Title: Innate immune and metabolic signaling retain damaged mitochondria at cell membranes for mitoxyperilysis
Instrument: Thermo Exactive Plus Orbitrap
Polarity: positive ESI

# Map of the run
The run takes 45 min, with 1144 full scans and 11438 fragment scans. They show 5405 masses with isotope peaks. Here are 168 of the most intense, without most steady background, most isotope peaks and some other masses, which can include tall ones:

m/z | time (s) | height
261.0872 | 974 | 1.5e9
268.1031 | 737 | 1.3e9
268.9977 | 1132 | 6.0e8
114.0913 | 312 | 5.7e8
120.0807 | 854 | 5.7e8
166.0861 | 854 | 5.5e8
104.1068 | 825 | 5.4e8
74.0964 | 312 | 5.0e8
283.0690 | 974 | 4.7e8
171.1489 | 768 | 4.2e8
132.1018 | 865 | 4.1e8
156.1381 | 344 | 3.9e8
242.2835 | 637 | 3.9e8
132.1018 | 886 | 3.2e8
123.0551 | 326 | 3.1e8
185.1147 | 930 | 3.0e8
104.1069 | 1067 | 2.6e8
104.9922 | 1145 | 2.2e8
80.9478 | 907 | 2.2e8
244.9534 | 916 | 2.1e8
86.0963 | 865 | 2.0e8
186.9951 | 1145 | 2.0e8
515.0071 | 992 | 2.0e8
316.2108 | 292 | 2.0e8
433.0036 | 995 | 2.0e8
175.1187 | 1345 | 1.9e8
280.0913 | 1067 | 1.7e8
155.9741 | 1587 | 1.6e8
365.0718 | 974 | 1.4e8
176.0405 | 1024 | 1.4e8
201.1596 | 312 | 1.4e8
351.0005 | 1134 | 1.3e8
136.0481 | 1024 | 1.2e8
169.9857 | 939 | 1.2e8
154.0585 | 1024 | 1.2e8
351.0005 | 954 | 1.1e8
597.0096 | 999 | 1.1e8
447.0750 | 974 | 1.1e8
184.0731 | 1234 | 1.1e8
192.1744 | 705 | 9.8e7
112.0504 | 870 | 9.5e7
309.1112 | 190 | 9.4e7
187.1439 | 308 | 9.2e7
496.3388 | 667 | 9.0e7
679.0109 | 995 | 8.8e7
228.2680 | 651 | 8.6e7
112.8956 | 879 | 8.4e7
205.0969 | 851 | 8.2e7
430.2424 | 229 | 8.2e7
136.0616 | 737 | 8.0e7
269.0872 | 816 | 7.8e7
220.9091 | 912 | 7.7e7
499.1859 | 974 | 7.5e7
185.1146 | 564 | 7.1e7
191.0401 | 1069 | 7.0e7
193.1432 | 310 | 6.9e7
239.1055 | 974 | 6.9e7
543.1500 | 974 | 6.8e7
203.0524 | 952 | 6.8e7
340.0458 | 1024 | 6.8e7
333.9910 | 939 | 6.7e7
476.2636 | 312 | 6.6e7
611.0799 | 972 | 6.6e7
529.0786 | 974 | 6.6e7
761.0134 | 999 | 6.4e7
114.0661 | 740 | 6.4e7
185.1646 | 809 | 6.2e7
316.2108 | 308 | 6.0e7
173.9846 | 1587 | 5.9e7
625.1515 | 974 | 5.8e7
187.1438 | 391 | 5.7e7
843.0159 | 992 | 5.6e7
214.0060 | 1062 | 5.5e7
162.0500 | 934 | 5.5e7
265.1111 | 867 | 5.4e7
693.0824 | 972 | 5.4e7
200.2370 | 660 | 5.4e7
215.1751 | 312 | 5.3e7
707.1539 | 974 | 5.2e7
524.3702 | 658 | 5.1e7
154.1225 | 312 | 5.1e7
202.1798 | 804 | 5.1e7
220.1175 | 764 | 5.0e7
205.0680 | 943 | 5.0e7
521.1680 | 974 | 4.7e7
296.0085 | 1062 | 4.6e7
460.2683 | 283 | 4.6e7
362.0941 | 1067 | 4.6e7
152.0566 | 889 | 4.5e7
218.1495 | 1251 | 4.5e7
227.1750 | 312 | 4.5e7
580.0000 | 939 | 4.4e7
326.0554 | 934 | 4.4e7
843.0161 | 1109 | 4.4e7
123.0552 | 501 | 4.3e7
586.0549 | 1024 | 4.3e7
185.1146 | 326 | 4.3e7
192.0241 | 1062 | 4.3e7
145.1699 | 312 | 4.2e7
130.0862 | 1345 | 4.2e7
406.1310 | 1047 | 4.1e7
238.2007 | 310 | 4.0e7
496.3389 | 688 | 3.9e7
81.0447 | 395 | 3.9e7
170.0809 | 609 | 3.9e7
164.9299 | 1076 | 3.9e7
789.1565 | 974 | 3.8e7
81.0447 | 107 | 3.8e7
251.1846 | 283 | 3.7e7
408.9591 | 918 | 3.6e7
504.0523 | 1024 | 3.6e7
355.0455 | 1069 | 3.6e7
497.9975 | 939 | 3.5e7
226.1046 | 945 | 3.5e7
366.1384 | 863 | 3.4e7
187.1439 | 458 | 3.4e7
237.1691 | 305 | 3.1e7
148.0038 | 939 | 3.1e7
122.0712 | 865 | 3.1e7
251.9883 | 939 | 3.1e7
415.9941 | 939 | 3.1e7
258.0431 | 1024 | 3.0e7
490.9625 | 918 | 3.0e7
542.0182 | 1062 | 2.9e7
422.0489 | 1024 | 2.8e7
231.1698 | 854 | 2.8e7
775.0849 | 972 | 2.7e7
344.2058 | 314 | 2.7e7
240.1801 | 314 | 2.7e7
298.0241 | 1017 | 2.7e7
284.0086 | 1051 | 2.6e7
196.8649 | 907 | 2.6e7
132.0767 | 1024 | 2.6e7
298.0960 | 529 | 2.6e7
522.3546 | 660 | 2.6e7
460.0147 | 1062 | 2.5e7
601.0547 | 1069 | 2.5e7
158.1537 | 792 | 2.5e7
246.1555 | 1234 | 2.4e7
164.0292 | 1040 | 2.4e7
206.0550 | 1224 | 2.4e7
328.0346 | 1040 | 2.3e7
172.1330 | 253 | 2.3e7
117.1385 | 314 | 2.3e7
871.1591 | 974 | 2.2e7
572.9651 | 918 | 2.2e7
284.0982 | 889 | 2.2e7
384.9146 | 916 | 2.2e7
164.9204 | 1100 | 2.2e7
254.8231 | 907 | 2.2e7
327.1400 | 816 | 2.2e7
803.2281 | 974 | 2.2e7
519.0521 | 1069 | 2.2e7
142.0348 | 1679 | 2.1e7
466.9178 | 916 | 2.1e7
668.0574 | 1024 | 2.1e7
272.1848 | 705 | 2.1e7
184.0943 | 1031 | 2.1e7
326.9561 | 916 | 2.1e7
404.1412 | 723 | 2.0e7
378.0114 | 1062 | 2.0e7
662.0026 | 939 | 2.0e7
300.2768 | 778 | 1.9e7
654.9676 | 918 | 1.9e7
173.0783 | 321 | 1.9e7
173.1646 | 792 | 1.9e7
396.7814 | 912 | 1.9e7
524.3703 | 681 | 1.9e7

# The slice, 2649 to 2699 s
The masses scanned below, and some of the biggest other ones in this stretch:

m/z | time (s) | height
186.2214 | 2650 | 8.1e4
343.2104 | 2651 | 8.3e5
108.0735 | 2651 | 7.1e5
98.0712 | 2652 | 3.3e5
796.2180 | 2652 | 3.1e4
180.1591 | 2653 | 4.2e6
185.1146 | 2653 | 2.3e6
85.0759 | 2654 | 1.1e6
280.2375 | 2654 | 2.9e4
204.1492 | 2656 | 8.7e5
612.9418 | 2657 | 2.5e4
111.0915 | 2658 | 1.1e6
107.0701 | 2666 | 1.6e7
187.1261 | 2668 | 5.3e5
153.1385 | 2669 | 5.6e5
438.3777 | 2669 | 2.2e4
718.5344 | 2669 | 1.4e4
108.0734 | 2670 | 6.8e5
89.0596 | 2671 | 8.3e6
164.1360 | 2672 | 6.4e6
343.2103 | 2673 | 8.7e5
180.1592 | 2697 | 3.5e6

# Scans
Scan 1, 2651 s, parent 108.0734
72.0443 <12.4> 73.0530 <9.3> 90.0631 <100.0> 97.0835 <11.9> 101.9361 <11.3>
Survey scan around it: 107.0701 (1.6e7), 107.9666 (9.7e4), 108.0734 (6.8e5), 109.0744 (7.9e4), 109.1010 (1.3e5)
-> Losses from the precursor: H2O to 90.0631. Best ion formula, uncertain: C4H11O3+. What was isolated is the M+1 isotope of that ion.

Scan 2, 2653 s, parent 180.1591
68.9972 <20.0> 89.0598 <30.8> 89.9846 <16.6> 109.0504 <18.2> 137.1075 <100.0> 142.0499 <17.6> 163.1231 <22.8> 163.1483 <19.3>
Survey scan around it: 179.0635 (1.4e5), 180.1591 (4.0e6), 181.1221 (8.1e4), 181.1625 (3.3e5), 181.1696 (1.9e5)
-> Not annotated.

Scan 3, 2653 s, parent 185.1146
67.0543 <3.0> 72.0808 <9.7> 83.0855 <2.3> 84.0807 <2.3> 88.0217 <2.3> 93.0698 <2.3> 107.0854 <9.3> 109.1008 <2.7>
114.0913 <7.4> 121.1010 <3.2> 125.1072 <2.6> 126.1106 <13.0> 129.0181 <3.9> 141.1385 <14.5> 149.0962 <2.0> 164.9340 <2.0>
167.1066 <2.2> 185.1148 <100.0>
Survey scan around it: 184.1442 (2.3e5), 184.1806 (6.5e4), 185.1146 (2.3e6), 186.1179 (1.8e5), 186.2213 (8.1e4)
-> Low-mass fragments fit 125.1072 C7H13N2+, 114.0913 C6H12NO+.

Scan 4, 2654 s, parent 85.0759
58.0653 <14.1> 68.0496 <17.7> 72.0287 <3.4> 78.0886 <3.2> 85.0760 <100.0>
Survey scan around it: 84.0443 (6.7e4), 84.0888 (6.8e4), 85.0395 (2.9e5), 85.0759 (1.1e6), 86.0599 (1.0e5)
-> Losses from the precursor: NH3 to 68.0496, HCN to 58.0653. Composition C4H9N2+; not identified further. This scan alone may not settle the call.
Possible structures for C4H8N2 [M+H]+ (probability): 4-aminobutanenitrile, N#CCCCN (10%) | 2-methylpropane-1,3-diimine, CC(C=N)C=N (3%) | none of these (87%)

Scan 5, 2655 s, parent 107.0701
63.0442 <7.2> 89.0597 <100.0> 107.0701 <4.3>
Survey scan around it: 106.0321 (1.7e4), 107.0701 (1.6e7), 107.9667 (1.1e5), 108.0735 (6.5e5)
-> Losses from the precursor: H2O to 89.0597. Ion C4H11O3+, likely [M+H]+ of C4H10O3; structure open.
Possible structures for C4H10O3 [M+H]+ (probability): Diethylene glycol, OCCOCCO (37%) | 1,2,4-Butanetriol, OCCC(O)CO (21%) | 3-methoxypropane-1,2-diol, COCC(O)CO (12%) | none of these (30%)

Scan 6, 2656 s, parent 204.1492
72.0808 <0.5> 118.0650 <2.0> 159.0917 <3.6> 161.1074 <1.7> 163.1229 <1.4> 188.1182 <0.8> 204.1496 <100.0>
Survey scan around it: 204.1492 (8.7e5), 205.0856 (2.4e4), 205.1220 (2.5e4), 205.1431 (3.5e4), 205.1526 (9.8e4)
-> Best ion formula, uncertain: C12H18N3+.

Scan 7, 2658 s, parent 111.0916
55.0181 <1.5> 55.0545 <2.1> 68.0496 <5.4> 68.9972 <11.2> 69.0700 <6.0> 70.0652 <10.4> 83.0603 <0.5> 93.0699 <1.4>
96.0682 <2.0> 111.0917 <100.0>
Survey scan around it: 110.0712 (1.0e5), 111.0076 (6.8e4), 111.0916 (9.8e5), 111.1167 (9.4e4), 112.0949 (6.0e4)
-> Composition C6H11N2+; not identified further.

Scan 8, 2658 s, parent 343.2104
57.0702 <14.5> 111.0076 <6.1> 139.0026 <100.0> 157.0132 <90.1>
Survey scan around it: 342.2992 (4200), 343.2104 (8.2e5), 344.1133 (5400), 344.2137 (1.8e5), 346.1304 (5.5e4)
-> Tentatively tributyl (Z)-prop-1-ene-1,2,3-tricarboxylate, CCCCOC(=O)C=C(CC(=O)OCCCC)C(=O)OCCCC or a related isomer (C18H30O6, [M+H]+).

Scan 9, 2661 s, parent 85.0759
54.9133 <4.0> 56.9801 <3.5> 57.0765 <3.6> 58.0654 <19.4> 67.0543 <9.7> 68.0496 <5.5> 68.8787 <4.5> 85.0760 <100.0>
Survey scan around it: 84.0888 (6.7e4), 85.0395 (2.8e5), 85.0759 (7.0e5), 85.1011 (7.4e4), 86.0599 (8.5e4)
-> Losses from the precursor: NH3 to 68.0496, HCN to 58.0654. Composition C4H9N2+; not identified further. This scan alone may not settle the call.

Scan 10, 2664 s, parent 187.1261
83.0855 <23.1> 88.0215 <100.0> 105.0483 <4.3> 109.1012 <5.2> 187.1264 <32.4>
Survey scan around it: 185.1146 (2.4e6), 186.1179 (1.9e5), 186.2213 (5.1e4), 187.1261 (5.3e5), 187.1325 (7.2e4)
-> [M+H]+ of C9H18N2S, probably 3-cyclohexyl-1,1-dimethylthiourea, CN(C)C(=S)NC1CCCCC1.
Possible structures for C9H18N2S [M+H]+ (probability): 3-cyclohexyl-1,1-dimethylthiourea, CN(C)C(=S)NC1CCCCC1 (75%) | none of these (25%)

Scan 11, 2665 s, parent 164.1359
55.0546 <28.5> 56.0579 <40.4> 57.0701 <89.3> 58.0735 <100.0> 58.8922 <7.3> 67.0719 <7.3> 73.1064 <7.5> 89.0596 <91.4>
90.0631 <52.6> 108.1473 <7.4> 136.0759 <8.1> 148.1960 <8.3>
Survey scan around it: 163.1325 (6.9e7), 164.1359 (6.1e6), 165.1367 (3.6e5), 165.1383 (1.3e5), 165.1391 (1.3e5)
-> Unknown.

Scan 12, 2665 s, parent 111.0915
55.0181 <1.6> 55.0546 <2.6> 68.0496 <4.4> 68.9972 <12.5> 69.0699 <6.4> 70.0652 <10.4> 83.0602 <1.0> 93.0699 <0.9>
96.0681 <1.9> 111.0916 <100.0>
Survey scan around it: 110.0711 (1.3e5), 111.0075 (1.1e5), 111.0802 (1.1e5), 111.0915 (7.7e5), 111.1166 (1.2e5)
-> Composition C6H11N2+; not identified further.

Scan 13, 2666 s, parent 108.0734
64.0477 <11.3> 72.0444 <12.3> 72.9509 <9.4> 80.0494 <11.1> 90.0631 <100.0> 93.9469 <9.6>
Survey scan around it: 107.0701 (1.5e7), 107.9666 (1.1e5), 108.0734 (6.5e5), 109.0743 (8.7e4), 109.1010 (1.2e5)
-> Losses from the precursor: H2O to 90.0631. Composition C4H11O3+; not identified further. What was isolated is the M+1 isotope of that ion.

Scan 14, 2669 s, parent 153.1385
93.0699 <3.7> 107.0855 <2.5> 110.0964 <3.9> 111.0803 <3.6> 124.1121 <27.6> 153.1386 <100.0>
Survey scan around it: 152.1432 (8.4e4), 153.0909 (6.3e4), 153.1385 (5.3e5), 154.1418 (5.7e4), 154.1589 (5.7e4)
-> Composition C9H17N2+; not identified further.

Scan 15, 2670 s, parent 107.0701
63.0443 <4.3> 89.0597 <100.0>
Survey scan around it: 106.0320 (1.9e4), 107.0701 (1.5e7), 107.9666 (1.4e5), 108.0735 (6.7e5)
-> Losses from the precursor: H2O to 89.0597. Ion C4H11O3+, likely [M+H]+ of C4H10O3; structure open.
Possible structures for C4H10O3 [M+H]+ (probability): Diethylene glycol, OCCOCCO (35%) | 1,2,4-Butanetriol, OCCC(O)CO (22%) | 3-methoxypropane-1,2-diol, COCC(O)CO (12%) | 1-Deoxy-threitol, CC(O)C(O)CO (7%) | none of these (24%)

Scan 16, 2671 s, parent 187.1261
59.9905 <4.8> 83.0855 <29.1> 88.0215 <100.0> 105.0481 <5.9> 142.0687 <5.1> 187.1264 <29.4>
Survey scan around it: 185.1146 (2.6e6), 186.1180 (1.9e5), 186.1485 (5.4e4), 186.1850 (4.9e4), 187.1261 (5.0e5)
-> [M+H]+ of C9H18N2S, probably 3-cyclohexyl-1,1-dimethylthiourea, CN(C)C(=S)NC1CCCCC1.
Possible structures for C9H18N2S [M+H]+ (probability): 3-cyclohexyl-1,1-dimethylthiourea, CN(C)C(=S)NC1CCCCC1 (74%) | none of these (26%)

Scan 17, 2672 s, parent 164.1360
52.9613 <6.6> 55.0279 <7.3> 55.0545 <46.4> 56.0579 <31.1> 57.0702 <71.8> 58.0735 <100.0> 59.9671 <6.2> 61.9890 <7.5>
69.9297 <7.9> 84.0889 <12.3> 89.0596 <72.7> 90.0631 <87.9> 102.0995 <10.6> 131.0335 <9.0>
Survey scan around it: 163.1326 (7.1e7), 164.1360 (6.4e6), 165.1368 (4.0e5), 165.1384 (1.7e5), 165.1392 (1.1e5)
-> Unknown.

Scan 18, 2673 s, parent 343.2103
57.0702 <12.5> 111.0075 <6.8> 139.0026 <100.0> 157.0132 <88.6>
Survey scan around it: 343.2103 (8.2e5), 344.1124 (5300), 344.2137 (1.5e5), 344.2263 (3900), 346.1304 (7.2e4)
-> Tentatively tributyl (Z)-prop-1-ene-1,2,3-tricarboxylate, CCCCOC(=O)C=C(CC(=O)OCCCC)C(=O)OCCCC or a related isomer (C18H30O6, [M+H]+).

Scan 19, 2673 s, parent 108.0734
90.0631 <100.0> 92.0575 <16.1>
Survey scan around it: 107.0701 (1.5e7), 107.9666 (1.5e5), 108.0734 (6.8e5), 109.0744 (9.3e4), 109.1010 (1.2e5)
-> Losses from the precursor: H2O to 90.0631. Best ion formula, uncertain: C4H11O3+. What was isolated is the M+1 isotope of that ion.

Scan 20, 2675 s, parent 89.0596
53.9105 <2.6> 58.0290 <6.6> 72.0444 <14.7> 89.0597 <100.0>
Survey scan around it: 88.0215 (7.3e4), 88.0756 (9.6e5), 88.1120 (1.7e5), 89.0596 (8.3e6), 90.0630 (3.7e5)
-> Best ion formula, uncertain: C4H9O2+.

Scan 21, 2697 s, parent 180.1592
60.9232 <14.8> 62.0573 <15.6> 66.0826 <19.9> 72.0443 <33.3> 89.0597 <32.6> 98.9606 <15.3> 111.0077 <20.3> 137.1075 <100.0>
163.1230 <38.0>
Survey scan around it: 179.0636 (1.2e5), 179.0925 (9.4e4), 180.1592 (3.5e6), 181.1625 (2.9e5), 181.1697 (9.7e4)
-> Not annotated.

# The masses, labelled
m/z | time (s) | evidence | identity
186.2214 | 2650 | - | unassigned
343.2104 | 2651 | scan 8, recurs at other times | tentatively tributyl (Z)-prop-1-ene-1,2,3-tricarboxylate or an isomer, C18H30O6 [M+H]+, usually a lab contaminant (perhaps background, or a peak's tail)
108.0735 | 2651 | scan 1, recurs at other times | perhaps an isotope peak of C4H11O3+ (perhaps background, or a peak's tail)
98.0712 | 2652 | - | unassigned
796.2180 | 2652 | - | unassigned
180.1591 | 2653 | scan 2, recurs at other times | unassigned (perhaps background, or a peak's tail)
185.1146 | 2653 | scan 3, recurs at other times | unassigned (perhaps background, or a peak's tail)
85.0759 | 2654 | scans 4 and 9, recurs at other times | probably C4H9N2+ (perhaps background, or a peak's tail)
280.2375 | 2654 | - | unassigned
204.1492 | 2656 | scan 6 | tentatively C12H18N3+
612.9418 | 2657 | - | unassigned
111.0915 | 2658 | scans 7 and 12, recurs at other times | C6H11N2+ (perhaps background, or a peak's tail)
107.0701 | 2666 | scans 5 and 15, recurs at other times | probably C4H10O3 [M+H]+ (perhaps background, or a peak's tail)
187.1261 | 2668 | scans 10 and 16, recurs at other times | likely 3-cyclohexyl-1,1-dimethylthiourea, C9H18N2S [M+H]+ (perhaps background, or a peak's tail)
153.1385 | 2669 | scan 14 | C9H17N2+
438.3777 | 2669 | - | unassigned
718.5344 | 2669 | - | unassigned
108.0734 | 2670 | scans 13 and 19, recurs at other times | perhaps an isotope peak of C4H11O3+ (perhaps background, or a peak's tail)
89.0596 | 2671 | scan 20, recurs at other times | tentatively C4H9O2+ (perhaps background, or a peak's tail)
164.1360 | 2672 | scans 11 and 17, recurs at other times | unassigned (perhaps background, or a peak's tail)
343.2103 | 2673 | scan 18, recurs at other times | tentatively tributyl (Z)-prop-1-ene-1,2,3-tricarboxylate or an isomer, C18H30O6 [M+H]+, usually a lab contaminant (perhaps background, or a peak's tail)
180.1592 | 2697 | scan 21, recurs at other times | unassigned (perhaps background, or a peak's tail)